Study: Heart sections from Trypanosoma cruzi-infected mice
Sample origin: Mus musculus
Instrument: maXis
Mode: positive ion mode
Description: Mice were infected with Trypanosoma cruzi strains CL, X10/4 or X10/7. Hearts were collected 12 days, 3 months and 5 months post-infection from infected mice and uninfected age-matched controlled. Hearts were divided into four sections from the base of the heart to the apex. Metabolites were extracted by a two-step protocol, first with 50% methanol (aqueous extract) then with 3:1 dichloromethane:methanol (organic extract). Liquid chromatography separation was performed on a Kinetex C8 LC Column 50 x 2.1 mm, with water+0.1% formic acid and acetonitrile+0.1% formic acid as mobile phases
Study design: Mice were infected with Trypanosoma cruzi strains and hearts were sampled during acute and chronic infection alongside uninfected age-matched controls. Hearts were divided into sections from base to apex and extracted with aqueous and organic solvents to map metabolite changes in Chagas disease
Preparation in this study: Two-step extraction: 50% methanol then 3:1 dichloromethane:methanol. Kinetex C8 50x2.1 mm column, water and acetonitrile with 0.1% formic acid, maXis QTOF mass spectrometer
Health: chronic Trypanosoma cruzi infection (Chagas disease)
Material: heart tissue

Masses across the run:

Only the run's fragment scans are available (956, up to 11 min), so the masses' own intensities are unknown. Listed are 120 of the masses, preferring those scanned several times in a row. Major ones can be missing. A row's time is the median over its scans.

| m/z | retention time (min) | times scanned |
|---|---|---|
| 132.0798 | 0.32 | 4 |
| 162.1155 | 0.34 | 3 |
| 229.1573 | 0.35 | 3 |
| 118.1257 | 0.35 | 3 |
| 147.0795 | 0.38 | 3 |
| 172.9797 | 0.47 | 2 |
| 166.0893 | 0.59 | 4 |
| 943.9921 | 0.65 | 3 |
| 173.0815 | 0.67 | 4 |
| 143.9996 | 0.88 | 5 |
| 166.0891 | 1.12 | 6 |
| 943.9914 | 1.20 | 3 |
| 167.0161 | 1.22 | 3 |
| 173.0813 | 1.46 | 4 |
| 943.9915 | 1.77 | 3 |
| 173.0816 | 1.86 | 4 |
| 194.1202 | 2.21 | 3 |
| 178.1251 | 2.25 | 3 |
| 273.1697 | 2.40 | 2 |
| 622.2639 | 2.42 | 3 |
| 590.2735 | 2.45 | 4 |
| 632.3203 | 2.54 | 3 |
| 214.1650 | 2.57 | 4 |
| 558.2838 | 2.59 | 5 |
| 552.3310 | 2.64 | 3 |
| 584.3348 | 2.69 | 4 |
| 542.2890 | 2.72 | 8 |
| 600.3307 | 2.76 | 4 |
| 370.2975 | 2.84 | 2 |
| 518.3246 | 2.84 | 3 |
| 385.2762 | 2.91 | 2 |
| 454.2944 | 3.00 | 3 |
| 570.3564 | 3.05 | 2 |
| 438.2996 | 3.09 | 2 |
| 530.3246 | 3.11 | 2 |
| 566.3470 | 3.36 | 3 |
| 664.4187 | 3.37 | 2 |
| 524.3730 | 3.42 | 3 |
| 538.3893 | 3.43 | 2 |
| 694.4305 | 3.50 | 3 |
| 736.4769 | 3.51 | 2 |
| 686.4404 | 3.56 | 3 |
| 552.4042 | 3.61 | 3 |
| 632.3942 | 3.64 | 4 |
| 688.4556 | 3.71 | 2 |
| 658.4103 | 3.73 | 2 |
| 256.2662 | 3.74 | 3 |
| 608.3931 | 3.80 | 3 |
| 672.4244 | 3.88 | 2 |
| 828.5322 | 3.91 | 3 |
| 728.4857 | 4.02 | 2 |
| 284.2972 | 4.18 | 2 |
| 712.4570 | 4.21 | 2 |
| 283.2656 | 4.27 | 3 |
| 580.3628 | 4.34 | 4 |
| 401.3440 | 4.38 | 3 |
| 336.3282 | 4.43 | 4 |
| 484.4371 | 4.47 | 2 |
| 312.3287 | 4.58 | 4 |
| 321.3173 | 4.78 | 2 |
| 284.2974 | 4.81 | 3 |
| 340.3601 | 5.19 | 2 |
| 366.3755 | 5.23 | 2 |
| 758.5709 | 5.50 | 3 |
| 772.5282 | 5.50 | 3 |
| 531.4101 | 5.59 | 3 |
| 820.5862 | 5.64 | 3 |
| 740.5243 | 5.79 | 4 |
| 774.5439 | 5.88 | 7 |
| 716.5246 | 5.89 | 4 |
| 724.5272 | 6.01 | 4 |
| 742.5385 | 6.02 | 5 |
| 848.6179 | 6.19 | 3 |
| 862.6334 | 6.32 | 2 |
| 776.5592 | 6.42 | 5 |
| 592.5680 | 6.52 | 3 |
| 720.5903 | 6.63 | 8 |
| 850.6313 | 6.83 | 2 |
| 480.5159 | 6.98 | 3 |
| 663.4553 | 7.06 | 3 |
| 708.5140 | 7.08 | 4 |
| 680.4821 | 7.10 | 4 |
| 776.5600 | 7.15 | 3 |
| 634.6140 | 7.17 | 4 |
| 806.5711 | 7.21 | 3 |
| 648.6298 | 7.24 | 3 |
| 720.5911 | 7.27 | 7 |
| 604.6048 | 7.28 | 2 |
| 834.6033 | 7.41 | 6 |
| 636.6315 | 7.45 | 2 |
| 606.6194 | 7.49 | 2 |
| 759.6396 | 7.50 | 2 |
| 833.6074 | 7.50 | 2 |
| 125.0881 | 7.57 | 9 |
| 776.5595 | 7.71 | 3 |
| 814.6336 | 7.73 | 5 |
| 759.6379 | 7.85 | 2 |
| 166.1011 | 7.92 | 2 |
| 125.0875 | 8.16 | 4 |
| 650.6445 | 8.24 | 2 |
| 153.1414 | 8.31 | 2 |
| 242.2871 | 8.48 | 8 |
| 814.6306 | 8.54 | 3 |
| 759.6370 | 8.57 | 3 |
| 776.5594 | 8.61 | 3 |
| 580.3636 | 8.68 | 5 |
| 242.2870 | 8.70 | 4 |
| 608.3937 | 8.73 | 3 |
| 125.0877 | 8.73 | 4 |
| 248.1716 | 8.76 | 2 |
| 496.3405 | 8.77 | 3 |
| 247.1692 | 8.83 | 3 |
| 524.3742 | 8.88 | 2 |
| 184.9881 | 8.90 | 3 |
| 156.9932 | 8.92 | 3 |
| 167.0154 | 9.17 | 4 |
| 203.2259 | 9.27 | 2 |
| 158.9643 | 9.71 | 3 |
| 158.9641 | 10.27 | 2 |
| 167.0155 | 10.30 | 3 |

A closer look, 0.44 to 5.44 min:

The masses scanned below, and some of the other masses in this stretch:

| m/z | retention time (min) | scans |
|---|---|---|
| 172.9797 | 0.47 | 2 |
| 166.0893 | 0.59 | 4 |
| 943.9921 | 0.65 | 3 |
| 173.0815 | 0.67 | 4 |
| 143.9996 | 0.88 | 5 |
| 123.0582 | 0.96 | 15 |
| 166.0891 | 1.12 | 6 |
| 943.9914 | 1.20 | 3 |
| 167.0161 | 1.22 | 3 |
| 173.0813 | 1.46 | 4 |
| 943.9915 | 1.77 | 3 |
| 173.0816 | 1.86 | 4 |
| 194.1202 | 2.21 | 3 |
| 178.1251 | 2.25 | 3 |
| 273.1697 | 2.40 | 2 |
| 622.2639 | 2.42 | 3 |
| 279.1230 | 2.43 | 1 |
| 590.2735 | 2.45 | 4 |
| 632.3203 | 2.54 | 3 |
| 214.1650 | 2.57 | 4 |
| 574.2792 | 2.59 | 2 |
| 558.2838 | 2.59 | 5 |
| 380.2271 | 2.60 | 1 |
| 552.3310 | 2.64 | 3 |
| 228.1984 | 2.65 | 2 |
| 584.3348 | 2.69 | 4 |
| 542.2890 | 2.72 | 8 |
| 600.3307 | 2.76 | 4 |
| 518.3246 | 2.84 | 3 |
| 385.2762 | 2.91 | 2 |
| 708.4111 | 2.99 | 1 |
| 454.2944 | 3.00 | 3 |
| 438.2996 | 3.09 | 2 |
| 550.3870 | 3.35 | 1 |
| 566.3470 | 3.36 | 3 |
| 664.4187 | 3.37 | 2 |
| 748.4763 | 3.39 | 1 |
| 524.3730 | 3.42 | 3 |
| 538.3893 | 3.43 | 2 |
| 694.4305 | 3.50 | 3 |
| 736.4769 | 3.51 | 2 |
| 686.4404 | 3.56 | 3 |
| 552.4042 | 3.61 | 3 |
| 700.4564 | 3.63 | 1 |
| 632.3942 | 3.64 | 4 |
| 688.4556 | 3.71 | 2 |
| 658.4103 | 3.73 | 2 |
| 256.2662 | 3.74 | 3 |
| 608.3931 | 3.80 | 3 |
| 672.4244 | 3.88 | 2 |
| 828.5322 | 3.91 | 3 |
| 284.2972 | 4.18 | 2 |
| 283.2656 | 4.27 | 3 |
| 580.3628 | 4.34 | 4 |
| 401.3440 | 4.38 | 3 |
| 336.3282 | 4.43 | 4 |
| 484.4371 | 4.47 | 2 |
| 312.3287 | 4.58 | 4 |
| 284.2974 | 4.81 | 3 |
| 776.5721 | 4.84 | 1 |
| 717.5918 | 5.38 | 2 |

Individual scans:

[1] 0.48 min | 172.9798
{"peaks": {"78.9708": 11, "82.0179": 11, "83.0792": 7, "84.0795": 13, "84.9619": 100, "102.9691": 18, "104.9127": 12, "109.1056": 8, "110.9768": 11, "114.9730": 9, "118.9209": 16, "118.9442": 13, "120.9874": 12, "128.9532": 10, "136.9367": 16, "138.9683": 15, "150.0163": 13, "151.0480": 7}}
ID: Likely inorganic or metal-containing ion.

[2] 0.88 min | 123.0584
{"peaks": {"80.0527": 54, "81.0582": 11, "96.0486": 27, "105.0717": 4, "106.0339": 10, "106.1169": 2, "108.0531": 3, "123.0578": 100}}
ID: Neutral losses: HCN to 96.0486, HNCO to 80.0527.

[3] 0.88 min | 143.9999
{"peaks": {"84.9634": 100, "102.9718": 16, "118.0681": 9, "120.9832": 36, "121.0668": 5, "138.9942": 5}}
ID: Likely inorganic or metal-containing ion.

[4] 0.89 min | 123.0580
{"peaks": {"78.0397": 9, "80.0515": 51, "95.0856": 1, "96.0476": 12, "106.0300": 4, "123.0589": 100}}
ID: Neutral losses: HCN to 96.0476, HNCO to 80.0515.

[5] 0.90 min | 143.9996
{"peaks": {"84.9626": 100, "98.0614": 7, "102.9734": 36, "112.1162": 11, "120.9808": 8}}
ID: Likely inorganic or metal-containing ion.

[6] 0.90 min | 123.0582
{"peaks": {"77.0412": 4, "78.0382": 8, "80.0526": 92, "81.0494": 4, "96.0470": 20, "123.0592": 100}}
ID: Neutral losses: HCN to 96.0470, HNCO to 80.0526.

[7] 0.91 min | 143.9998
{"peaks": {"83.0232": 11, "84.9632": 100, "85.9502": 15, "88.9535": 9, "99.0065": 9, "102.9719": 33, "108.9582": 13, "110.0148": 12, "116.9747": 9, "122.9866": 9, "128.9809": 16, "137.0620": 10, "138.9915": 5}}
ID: Likely inorganic or metal-containing ion.

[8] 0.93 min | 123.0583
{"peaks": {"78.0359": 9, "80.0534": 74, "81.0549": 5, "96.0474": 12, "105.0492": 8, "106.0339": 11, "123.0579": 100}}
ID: Neutral losses: HCN to 96.0474, HNCO to 80.0534, CH3NO to 78.0359.

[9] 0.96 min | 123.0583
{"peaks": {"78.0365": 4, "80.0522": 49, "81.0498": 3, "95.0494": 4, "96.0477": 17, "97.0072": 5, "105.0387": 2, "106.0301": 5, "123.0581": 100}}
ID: Neutral losses: HCN to 96.0477, HNCO to 80.0522.

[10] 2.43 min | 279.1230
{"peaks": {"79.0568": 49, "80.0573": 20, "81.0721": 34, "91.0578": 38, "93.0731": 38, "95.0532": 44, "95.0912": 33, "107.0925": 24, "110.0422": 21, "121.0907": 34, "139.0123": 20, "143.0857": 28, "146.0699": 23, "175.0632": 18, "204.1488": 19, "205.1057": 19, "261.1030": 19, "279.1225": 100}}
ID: Best ion formula, uncertain: C15H19O5+. This scan alone may not settle the call. Much of the strong signal is not assigned to this ion.

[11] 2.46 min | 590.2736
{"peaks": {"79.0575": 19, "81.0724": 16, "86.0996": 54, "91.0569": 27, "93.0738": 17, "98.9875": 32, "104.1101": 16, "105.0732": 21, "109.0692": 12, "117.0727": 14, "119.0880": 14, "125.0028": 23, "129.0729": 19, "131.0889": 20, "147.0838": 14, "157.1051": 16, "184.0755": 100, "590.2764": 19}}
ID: No annotation.

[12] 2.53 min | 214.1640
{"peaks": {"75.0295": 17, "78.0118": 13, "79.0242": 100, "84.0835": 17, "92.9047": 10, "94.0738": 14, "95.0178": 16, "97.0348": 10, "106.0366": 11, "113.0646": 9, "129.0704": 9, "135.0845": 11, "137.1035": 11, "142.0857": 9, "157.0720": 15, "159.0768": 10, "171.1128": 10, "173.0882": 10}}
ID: No annotation.

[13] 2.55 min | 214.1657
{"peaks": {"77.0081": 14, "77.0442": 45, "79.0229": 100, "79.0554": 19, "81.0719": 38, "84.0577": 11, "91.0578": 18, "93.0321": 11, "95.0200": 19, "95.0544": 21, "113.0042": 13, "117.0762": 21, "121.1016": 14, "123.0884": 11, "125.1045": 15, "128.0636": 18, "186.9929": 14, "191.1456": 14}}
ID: Unknown.

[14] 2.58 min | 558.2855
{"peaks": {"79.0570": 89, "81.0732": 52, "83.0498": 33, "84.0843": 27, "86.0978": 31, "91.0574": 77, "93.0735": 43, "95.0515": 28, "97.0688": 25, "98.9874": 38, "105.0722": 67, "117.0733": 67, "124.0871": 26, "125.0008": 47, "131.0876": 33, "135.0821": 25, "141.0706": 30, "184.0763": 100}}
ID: Fragments with one fitting formula: 141.0706 C11H9+, 83.0498 C5H7O+.

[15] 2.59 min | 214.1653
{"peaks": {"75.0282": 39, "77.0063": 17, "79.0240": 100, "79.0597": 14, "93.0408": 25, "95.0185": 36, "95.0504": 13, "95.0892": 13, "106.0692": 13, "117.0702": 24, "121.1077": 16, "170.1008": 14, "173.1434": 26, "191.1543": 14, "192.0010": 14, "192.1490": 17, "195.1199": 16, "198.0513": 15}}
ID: No confident match or formula.

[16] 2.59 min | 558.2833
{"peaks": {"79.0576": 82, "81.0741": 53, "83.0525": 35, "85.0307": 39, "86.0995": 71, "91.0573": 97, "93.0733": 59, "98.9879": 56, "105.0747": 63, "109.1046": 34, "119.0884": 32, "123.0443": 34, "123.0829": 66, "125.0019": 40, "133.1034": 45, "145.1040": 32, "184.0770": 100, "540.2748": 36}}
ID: Neutral losses: H2O to 540.2748.

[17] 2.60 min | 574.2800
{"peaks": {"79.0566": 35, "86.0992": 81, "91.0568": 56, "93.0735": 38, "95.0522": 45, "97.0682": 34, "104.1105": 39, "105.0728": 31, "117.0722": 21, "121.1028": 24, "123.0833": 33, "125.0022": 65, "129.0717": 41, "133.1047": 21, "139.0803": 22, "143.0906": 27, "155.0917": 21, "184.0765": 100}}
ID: No annotation.

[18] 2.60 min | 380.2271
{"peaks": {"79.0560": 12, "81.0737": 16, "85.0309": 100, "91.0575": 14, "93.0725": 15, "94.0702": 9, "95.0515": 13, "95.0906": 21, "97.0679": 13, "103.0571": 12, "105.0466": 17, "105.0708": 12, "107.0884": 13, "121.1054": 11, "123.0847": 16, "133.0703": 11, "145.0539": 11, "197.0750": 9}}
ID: Best ion formula, uncertain: C17H34NO8+. This scan alone may not settle the call. Much of the strong signal is not assigned to this ion.

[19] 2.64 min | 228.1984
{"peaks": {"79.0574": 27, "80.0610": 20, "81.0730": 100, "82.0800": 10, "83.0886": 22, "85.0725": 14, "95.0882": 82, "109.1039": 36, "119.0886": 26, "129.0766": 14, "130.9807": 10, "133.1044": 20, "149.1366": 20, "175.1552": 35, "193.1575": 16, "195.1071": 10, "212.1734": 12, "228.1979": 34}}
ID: Not annotated.

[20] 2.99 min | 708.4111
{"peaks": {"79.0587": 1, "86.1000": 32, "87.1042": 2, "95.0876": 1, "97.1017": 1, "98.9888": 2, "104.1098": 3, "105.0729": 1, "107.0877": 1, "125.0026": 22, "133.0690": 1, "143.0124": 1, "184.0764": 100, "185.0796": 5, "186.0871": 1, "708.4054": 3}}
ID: A weak lead: PC 26:3;O4, C34H62NO12P, [M+H]+.

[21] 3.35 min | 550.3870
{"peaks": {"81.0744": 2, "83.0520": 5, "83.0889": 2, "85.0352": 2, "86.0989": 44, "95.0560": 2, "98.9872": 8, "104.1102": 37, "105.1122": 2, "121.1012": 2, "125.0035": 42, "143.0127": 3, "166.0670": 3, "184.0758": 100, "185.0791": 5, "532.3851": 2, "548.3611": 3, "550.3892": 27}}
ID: Likely formula C28H56NO7P ([M+H]+, ion C28H57NO7P+). Class: Glycerophospholipids. This scan alone may not settle the call.

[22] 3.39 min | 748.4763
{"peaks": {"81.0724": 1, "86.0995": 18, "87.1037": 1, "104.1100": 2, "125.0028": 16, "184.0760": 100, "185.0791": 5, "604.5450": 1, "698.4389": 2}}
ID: A weak lead: PC 30:3;O3, C38H70NO11P, [M+H]+.

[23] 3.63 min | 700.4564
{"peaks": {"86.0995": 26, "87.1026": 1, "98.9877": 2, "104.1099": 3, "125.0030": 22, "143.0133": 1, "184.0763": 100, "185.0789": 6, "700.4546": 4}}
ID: Best ion formula, uncertain: C35H68NNaO9P+. Another ion of the same compound would help confirm this.

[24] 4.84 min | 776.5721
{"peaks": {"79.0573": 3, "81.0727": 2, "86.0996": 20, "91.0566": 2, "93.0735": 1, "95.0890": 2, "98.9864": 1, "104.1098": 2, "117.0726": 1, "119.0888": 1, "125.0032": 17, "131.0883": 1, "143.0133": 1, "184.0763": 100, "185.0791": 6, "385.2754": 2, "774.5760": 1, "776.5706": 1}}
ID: Best ion formula, uncertain: C42H81NO9P+. Class: Glycerophospholipids. What was isolated is the M+2 isotope of that ion.

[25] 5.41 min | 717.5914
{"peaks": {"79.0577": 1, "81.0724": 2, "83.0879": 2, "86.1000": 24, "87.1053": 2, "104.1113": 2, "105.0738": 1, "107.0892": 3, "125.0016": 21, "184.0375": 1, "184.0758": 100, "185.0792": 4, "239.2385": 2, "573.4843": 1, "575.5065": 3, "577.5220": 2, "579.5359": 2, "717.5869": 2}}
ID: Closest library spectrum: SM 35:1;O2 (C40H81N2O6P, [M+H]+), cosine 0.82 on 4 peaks; too weak to name it.

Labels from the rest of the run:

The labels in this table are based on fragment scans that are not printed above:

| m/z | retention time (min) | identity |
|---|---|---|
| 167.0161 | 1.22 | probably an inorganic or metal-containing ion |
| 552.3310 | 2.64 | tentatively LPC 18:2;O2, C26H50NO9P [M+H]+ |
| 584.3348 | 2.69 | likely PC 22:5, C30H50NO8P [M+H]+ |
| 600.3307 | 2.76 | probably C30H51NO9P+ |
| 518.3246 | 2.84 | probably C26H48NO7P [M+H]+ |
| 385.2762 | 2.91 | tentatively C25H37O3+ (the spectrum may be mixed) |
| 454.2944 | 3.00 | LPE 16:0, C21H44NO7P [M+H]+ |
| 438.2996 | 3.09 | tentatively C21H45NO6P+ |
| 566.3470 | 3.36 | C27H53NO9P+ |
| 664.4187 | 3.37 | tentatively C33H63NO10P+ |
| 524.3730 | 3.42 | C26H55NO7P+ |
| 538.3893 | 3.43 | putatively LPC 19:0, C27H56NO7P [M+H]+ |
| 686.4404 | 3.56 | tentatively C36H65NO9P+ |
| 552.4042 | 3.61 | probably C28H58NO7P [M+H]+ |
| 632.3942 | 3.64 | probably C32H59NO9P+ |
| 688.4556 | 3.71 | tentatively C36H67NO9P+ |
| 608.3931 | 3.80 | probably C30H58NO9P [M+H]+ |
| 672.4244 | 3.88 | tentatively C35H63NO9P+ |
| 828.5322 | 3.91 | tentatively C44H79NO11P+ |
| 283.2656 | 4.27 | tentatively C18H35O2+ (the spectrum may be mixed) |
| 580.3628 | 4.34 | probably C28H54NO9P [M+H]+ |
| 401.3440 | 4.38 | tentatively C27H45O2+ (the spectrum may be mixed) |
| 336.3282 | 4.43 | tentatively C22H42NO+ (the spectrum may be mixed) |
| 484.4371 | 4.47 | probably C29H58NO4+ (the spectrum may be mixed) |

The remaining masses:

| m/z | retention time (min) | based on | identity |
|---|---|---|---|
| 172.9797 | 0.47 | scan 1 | probably an inorganic or metal-containing ion |
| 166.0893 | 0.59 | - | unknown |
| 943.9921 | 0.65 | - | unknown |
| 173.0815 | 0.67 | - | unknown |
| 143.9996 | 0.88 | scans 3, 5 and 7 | probably an inorganic or metal-containing ion |
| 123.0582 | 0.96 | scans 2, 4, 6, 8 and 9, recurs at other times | unknown (perhaps background, or a peak's tail) |
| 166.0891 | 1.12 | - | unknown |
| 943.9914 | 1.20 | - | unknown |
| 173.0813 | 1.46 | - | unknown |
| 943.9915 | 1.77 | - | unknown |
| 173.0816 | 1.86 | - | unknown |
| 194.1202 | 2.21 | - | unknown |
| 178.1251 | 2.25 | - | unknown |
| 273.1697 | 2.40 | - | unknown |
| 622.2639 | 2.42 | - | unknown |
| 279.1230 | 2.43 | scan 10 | tentatively C15H19O5+ (the spectrum may be mixed) |
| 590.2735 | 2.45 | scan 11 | unknown |
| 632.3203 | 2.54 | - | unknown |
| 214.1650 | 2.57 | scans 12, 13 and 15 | unknown |
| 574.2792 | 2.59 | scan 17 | unknown |
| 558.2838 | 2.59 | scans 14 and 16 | unknown |
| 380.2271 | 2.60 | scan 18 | tentatively C17H34NO8+ (the spectrum may be mixed) |
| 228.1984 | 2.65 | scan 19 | unknown |
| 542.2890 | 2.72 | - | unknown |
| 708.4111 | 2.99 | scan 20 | tentatively PC 26:3;O4, C34H62NO12P [M+H]+ |
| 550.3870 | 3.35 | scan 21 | probably C28H56NO7P [M+H]+ |
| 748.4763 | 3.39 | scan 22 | tentatively PC 30:3;O3, C38H70NO11P [M+H]+ |
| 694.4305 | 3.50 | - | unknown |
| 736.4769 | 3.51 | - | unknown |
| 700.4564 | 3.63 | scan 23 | tentatively C35H68NNaO9P+ |
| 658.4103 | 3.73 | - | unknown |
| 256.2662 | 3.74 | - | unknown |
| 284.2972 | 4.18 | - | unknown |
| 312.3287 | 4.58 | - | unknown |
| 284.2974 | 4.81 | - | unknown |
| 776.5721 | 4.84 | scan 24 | perhaps an isotope peak of C42H81NO9P+ |
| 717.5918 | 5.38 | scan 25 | unknown |